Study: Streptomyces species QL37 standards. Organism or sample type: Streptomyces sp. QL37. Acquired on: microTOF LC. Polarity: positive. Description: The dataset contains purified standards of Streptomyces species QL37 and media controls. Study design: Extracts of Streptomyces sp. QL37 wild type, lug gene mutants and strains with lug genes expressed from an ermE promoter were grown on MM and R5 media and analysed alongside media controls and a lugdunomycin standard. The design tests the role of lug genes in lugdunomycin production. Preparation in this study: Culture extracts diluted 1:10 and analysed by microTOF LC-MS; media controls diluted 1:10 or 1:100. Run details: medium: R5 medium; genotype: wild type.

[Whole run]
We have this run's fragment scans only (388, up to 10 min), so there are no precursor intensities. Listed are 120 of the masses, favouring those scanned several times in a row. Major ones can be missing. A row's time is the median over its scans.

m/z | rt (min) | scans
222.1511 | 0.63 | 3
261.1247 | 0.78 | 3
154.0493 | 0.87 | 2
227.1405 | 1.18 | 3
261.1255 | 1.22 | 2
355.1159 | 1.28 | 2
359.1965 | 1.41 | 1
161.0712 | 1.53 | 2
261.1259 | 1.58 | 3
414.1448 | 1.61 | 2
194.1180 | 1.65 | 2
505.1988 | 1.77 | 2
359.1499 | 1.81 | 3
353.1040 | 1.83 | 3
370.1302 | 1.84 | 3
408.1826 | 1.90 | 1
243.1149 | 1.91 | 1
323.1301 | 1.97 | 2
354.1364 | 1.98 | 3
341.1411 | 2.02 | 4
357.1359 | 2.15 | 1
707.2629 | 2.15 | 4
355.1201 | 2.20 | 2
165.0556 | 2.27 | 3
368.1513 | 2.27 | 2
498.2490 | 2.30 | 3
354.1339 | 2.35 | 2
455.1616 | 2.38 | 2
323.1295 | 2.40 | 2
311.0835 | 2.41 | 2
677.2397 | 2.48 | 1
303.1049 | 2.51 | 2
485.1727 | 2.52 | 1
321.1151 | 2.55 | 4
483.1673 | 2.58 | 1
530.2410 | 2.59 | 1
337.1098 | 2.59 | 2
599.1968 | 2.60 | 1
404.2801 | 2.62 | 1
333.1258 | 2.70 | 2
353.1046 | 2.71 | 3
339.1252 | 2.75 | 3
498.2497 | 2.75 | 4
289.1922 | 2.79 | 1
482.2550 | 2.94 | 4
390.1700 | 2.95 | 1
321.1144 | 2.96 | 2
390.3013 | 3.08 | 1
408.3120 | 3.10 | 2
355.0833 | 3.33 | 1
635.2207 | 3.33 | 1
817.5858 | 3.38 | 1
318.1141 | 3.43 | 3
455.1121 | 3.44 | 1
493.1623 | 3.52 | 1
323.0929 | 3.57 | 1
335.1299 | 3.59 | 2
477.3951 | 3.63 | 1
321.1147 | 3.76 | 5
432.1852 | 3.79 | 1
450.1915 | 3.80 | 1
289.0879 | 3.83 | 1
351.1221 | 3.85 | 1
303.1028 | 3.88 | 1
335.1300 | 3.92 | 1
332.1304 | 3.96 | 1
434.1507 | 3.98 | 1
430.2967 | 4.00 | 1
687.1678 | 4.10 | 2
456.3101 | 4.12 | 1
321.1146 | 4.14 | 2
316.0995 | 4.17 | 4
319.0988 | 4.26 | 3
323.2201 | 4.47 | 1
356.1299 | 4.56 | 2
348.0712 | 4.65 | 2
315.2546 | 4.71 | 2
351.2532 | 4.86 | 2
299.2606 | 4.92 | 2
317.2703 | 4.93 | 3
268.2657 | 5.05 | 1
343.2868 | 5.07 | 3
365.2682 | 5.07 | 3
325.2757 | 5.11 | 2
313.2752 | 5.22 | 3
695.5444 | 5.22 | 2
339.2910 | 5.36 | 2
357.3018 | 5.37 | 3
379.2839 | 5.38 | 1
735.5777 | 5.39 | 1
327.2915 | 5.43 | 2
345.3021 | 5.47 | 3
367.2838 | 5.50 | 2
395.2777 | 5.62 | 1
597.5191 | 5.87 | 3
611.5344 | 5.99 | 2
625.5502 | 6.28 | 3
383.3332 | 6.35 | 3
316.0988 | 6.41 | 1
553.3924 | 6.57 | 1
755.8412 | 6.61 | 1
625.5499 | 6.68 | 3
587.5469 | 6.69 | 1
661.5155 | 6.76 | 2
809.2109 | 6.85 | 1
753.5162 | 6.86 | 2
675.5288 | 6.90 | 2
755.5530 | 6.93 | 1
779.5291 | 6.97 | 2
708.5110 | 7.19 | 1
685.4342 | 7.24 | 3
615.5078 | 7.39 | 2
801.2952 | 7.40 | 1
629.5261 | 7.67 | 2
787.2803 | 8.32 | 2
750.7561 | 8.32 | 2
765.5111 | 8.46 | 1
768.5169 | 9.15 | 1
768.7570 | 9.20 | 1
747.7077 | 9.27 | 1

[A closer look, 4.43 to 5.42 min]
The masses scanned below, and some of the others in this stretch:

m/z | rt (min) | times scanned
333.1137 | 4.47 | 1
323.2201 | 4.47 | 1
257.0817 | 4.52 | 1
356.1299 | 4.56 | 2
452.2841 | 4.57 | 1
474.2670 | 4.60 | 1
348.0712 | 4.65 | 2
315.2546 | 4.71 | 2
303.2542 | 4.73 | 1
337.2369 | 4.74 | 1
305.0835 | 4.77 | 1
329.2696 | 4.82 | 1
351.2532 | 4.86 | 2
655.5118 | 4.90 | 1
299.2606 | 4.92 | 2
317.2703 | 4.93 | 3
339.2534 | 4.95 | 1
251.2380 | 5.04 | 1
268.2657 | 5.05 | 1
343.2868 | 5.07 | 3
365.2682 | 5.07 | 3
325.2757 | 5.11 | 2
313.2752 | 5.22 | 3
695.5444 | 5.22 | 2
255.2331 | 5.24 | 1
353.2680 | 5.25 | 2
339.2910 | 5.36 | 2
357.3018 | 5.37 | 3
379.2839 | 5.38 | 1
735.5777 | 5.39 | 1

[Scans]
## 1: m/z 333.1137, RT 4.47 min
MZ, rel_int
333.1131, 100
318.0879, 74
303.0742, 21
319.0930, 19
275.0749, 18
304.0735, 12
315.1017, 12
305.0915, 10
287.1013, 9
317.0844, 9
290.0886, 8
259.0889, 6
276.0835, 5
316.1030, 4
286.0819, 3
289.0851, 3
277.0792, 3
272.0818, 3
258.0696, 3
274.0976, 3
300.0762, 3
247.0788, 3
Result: C21H17O4+; most likely C21H16O4 as [M+H]+. No structure assigned. (p = 0.76).
Peak assignments: 333.1131 = C21H17O4+ (precursor) | 317.0844 = C20H13O4+ | 315.1017 = C21H15O3+ | 289.0851 = C19H13O3+
Ranked candidates for C21H16O4 [M+H]+: C=C1CCC2(C)c3cc4c(O)ccc(O)c4cc3C(=O)c3occ1c32 (0.12) | something else (0.88)

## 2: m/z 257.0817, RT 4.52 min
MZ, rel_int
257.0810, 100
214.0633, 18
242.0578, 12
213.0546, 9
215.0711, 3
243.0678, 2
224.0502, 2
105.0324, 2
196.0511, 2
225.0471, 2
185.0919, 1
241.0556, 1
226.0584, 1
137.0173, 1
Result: C15H13O4+; most likely C15H12O4 as [M+H]+. No structure assigned. (p = 0.93).
Peak assignments: 257.0810 = C15H13O4+ (precursor) | 243.0678 = C14H11O4+ | 215.0711 = C13H11O3+ | 213.0546 = C13H9O3+ | 105.0324 = C7H5O+
Ranked candidates for C15H12O4 [M+H]+: COc1cc(C)c2c(=O)c3c(O)cccc3oc2c1 (in silico) (0.07) | 3,6-dihydroxy-1,8-dimethylxanthen-9-one, Cc1cc(O)cc2oc3cc(O)cc(C)c3c(=O)c12 (0.05) | something else (0.88)

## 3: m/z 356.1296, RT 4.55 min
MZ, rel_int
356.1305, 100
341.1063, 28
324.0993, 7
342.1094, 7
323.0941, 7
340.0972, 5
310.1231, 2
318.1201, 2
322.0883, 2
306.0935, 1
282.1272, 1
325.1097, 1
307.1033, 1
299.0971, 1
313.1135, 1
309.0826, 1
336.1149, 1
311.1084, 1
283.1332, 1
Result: Best ion formula, uncertain: C23H18NO3+. (p = 0.53).
Peak assignments: 356.1305 = C23H18NO3+ (precursor) | 340.0972 = C22H14NO3+ | 324.0993 = C22H14NO2+ | 322.0883 = C22H12NO2+ | 310.1231 = C22H16NO+ | 306.0935 = C22H12NO+ | 282.1272 = C21H16N+

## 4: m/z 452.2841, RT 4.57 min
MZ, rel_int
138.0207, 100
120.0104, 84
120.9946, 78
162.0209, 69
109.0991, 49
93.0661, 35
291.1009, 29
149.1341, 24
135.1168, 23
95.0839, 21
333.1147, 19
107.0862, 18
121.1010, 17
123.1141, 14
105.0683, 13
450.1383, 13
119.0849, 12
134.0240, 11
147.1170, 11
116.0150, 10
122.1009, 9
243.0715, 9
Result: [M+H]+ of C25H41NO4S; best candidate, uncertain: CC(=O)NC(CS(=O)CC=C(C)CCC=C(C)CCC=C(C)CCC=C(C)C)C(=O)O. (p = 0.52).
Peak assignments: 162.0209 = C5H8NO3S+ | 149.1341 = C11H17+ | 147.1170 = C11H15+ | 138.0207 = C3H8NO3S+ | 135.1168 = C10H15+ | 134.0240 = C7H4NO2+ | 121.1010 = C9H13+ | 120.9946 = C3H5O3S+ | 120.0104 = C3H6NO2S+ | 119.0849 = C9H11+ | 107.0862 = C8H11+ | 105.0683 = C8H9+ | 95.0839 = C7H11+
Ranked candidates for C25H41NO4S [M+H]+: CC(=O)NC(CS(=O)CC=C(C)CCC=C(C)CCC=C(C)CCC=C(C)C)C(=O)O (0.52) | something else (0.48)

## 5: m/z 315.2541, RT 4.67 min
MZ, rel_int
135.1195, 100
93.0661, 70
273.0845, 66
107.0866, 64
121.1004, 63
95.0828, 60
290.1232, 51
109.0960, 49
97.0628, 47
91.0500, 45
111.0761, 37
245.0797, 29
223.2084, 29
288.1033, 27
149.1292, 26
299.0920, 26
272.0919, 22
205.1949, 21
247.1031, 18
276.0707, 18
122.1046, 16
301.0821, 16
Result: Best ion formula, uncertain: C18H35O4+. Much of the strong signal is not assigned to this ion.

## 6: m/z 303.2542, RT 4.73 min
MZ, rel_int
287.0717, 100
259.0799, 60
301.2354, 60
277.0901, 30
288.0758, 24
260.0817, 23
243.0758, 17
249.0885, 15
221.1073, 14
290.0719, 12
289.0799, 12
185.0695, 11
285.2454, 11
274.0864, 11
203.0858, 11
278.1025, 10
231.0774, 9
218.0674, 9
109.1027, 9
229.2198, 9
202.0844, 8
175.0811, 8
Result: Best ion formula, uncertain: C17H35O4+. A better scan would help confirm this. Much of the strong signal is not assigned to this ion.

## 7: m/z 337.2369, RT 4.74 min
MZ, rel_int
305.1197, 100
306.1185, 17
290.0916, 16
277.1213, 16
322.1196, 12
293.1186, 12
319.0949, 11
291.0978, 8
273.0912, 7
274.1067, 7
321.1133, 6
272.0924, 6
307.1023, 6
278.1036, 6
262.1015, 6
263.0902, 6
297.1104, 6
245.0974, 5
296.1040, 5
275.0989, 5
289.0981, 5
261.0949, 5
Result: Best ion formula, uncertain: C18H34NaO4+. This ion alone may not settle the call. Much of the strong signal is not assigned to this ion.

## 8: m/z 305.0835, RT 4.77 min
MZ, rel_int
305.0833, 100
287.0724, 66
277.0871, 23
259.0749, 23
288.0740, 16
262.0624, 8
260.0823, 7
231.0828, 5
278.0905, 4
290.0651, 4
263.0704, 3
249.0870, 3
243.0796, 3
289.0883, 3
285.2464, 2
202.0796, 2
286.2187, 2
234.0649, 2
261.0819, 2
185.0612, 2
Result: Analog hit: Tetrangomycin | CC1(O)CC(=O)c2c(ccc3c2C(=O)c2cccc(O)c2C3=O)C1 | [M+H]+ | delta -18.0106 | -H2O. Ion formula C19H13O4+. The link is tentative.
Peak assignments: 305.0833 = C19H13O4+ (precursor) | 287.0724 = C19H11O3+ | 277.0871 = C18H13O3+ | 263.0704 = C17H11O3+ | 259.0749 = C18H11O2+ | 231.0828 = C17H11O+

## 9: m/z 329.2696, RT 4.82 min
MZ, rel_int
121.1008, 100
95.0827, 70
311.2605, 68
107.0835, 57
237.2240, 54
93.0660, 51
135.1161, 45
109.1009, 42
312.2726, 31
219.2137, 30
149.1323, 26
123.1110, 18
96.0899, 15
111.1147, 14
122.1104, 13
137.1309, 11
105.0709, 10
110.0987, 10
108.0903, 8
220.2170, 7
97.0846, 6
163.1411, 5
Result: C19H37O4+; most likely C19H36O4 as [M+H]+. No structure assigned. (p = 0.96). Class: Glycerolipids.
Peak assignments: 311.2605 = C19H35O3+ | 237.2240 = C16H29O+ | 149.1323 = C11H17+ | 137.1309 = C10H17+ | 135.1161 = C10H15+ | 121.1008 = C9H13+ | 109.1009 = C8H13+ | 105.0709 = C8H9+

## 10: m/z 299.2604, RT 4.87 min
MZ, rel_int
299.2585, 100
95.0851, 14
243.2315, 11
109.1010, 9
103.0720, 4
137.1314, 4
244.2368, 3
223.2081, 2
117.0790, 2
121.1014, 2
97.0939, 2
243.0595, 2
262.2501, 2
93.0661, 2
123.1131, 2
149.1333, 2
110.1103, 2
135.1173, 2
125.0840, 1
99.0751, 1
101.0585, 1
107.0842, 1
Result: C18H35O3+; most likely C18H34O3 as [M+H]+. No structure assigned. (p = 0.82).
Peak assignments: 299.2585 = C18H35O3+ (precursor) | 243.2315 = C15H31O2+ | 223.2081 = C15H27O+ | 149.1333 = C11H17+ | 137.1314 = C10H17+ | 135.1173 = C10H15+ | 121.1014 = C9H13+ | 109.1010 = C8H13+ | 107.0842 = C8H11+ | 101.0585 = C5H9O2+ | 95.0851 = C7H11+

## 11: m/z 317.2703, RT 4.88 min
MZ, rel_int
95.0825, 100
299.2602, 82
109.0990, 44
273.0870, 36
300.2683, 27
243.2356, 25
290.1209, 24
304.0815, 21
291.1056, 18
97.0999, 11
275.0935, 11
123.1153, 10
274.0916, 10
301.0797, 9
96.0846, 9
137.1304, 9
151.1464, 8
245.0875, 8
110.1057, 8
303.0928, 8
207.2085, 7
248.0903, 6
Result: Ion formula C18H37O4+; adduct and structure open. Much of the strong signal is not assigned to this ion.

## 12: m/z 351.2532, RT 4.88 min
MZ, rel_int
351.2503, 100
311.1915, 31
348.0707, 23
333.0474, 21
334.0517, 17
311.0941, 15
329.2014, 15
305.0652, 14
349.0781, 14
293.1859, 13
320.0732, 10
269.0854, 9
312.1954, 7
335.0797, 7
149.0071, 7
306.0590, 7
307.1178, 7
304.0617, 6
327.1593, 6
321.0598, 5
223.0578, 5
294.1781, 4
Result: Elutes with scan 9, and the two masses fit one molecule, C19H36O4, as [M+H]+ there and [M+Na]+ here. So this ion is probably C19H36NaO4+.

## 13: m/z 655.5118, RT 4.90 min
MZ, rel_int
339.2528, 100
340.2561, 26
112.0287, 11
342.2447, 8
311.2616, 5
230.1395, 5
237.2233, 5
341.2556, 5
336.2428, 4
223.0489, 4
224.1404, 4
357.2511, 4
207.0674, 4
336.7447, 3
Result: Likely the lipid MG 15:0 (C18H36O4, [2M+Na]+). This ion alone may not settle the call. (p = 0.75).
Peak assignments: 311.2616 = C19H35O3+ | 237.2233 = C16H29O+

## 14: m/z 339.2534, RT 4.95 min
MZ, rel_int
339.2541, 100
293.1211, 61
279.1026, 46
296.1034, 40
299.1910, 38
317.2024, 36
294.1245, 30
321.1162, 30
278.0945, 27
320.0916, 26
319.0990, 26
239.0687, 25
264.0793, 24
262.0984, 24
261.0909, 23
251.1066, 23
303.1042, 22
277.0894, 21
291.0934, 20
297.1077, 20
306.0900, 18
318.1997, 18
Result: Ion formula C18H36NaO4+; adduct and structure open. This ion alone may not settle the call. Much of the strong signal is not assigned to this ion.

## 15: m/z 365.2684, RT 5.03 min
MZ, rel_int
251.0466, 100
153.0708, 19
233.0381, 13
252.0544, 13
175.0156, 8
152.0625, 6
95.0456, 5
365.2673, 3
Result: Best ion formula, uncertain: C20H38NaO4+. This ion alone may not settle the call. Much of the strong signal is not assigned to this ion.

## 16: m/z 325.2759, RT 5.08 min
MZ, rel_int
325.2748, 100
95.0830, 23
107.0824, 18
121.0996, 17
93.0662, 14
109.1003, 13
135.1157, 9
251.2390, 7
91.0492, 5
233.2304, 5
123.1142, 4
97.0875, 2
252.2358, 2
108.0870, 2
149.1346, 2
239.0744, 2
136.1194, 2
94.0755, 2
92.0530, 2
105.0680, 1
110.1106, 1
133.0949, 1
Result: Ion formula C20H37O3+; adduct and structure open.

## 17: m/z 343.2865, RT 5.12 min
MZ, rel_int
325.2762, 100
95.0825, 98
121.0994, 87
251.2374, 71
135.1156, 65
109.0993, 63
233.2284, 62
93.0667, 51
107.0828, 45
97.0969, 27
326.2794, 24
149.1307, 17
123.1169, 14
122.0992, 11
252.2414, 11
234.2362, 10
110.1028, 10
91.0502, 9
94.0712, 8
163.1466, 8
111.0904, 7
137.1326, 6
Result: Lipid MG 17:1 (C20H38O4, [M+H]+); chains and positions are not fixed. (p = 0.94).
Peak assignments: 325.2762 = C20H37O3+ | 251.2374 = C17H31O+ | 233.2284 = C17H29+ | 163.1466 = C12H19+ | 149.1307 = C11H17+ | 137.1326 = C10H17+ | 135.1156 = C10H15+ | 123.1169 = C9H15+ | 121.0994 = C9H13+ | 109.0993 = C8H13+

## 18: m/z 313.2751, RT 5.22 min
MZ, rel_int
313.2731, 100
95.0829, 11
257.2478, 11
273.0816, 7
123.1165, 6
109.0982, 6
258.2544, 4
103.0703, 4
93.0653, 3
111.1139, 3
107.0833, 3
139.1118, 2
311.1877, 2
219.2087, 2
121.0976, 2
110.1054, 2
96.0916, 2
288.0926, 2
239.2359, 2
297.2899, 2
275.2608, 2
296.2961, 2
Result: Best ion formula, uncertain: C19H37O3+.

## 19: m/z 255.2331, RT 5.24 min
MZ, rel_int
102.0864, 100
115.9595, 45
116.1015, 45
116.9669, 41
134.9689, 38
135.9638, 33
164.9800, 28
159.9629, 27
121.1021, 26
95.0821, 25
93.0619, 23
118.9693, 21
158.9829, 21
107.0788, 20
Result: Ion formula C16H31O2+; adduct and structure open. A better scan would help confirm this. Much of the strong signal is not assigned to this ion.

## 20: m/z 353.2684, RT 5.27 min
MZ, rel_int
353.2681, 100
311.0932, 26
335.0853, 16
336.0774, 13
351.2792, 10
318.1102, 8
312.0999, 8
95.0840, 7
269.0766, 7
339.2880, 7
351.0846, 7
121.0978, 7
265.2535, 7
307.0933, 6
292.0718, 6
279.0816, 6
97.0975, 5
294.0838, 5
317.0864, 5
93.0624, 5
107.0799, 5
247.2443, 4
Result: Ion formula C19H38NaO4+; adduct and structure open. This ion alone may not settle the call.

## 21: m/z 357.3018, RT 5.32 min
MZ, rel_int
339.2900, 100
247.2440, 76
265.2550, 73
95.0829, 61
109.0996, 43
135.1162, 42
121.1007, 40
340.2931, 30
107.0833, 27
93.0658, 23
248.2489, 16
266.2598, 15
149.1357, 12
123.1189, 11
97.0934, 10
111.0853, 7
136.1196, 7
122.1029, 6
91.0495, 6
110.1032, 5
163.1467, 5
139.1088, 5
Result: [M+H]+ of C21H40O4. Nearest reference: MG 18:1; the fit is partial. Class: monoacylglycerol.
Peak assignments: 339.2900 = C21H39O3+ | 265.2550 = C18H33O+ | 247.2440 = C18H31+ | 163.1467 = C12H19+ | 135.1162 = C10H15+ | 121.1007 = C9H13+ | 109.0996 = C8H13+

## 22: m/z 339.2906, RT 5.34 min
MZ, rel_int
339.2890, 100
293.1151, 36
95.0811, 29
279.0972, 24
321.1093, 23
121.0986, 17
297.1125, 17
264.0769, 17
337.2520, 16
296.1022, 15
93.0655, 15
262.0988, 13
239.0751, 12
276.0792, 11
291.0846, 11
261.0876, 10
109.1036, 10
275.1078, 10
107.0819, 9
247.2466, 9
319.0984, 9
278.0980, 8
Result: Ion formula C21H39O3+; adduct and structure open. A better scan would help confirm this. Much of the strong signal is not assigned to this ion.

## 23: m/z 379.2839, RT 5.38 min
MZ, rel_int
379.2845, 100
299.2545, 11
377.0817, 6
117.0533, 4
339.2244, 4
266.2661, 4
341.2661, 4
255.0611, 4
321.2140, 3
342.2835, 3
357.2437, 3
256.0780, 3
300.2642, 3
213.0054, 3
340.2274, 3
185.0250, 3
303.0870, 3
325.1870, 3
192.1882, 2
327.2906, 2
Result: Elutes with scan 21, and the two masses fit one molecule, C21H40O4, as [M+H]+ there and [M+Na]+ here. That would make the ion C21H40NaO4+.

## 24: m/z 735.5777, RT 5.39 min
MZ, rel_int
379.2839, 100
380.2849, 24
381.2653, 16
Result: Elutes with scan 21, and together they fit one molecule, C21H40O4, as [M+H]+ there and [2M+Na]+ here. That would make the ion C42H80NaO8+.

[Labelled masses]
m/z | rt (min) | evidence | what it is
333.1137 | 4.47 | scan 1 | probably C21H16O4 [M+H]+
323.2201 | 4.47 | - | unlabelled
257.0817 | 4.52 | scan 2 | probably C15H12O4 [M+H]+
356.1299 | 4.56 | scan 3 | tentatively C23H18NO3+
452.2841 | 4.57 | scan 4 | tentatively CC(=O)NC(CS(=O)CC=C(C)CCC=C(C)CCC=C(C)CCC=C(C)C)C(=O)O, C25H41NO4S [M+H]+
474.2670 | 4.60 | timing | probably [M+Na]+ of the molecule that gives 452.2841 (C25H41NO4S)
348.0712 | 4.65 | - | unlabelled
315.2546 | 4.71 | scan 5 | tentatively C18H35O4+ (the spectrum may be mixed)
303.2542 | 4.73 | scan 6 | tentatively C17H35O4+ (the spectrum may be mixed)
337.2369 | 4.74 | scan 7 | tentatively C18H34NaO4+ (the spectrum may be mixed)
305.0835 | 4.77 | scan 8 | C19H13O4+
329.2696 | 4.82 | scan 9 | probably C19H36O4 [M+H]+
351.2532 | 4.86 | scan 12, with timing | probably [M+Na]+ of the molecule that gives 329.2696 (C19H36O4)
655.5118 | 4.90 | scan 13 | likely MG 15:0, C18H36O4 [2M+Na]+
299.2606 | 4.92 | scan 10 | probably C18H34O3 [M+H]+
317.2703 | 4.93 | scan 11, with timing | probably [M+H]+ of the molecule that gives 655.5118 (likely MG 15:0)
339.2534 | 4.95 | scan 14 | probably C18H36NaO4+ (the spectrum may be mixed)
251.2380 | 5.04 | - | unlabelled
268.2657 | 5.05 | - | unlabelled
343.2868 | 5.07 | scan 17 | MG 17:1, C20H38O4 [M+H]+
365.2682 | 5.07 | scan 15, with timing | probably [M+Na]+ of the molecule that gives 343.2868 (MG 17:1)
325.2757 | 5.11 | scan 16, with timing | probably [M+H-H2O]+ of the molecule that gives 343.2868 (MG 17:1)
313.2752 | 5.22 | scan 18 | tentatively C19H37O3+
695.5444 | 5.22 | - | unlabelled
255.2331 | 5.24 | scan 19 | probably C16H31O2+ (the spectrum may be mixed)
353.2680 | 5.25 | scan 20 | probably C19H38NaO4+
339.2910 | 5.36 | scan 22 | probably C21H39O3+ (the spectrum may be mixed)
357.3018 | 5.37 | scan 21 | tentatively MG 18:1 or an isomer, C21H40O4 [M+H]+
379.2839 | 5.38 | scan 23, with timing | probably [M+Na]+ of the molecule that gives 357.3018 (tentatively MG 18:1 or an isomer)
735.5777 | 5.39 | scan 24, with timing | probably [2M+Na]+ of the molecule that gives 357.3018 (tentatively MG 18:1 or an isomer)

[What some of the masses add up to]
- At 4.57 min, 2 masses probably come from one molecule, tentatively CC(=O)NC(CS(=O)CC=C(C)CCC=C(C)CCC=C(C)CCC=C(C)C)C(=O)O (C25H41NO4S): 452.2841 [M+H]+ and 474.2670 [M+Na]+.
- At 4.82 min, 2 masses probably come from one molecule, C19H36O4: 329.2696 [M+H]+ and 351.2532 [M+Na]+.
- At 4.90 min, 2 masses probably come from one molecule, likely MG 15:0 (C18H36O4): 655.5118 [2M+Na]+ and 317.2703 [M+H]+.
- At 5.07 min, 3 masses probably come from one molecule, MG 17:1 (C20H38O4): 343.2868 [M+H]+, 365.2682 [M+Na]+ and 325.2757 [M+H-H2O]+.
- At 5.37 min, 3 masses probably come from one molecule, tentatively MG 18:1 or an isomer (C21H40O4): 357.3018 [M+H]+, 379.2839 [M+Na]+ and 735.5777 [2M+Na]+.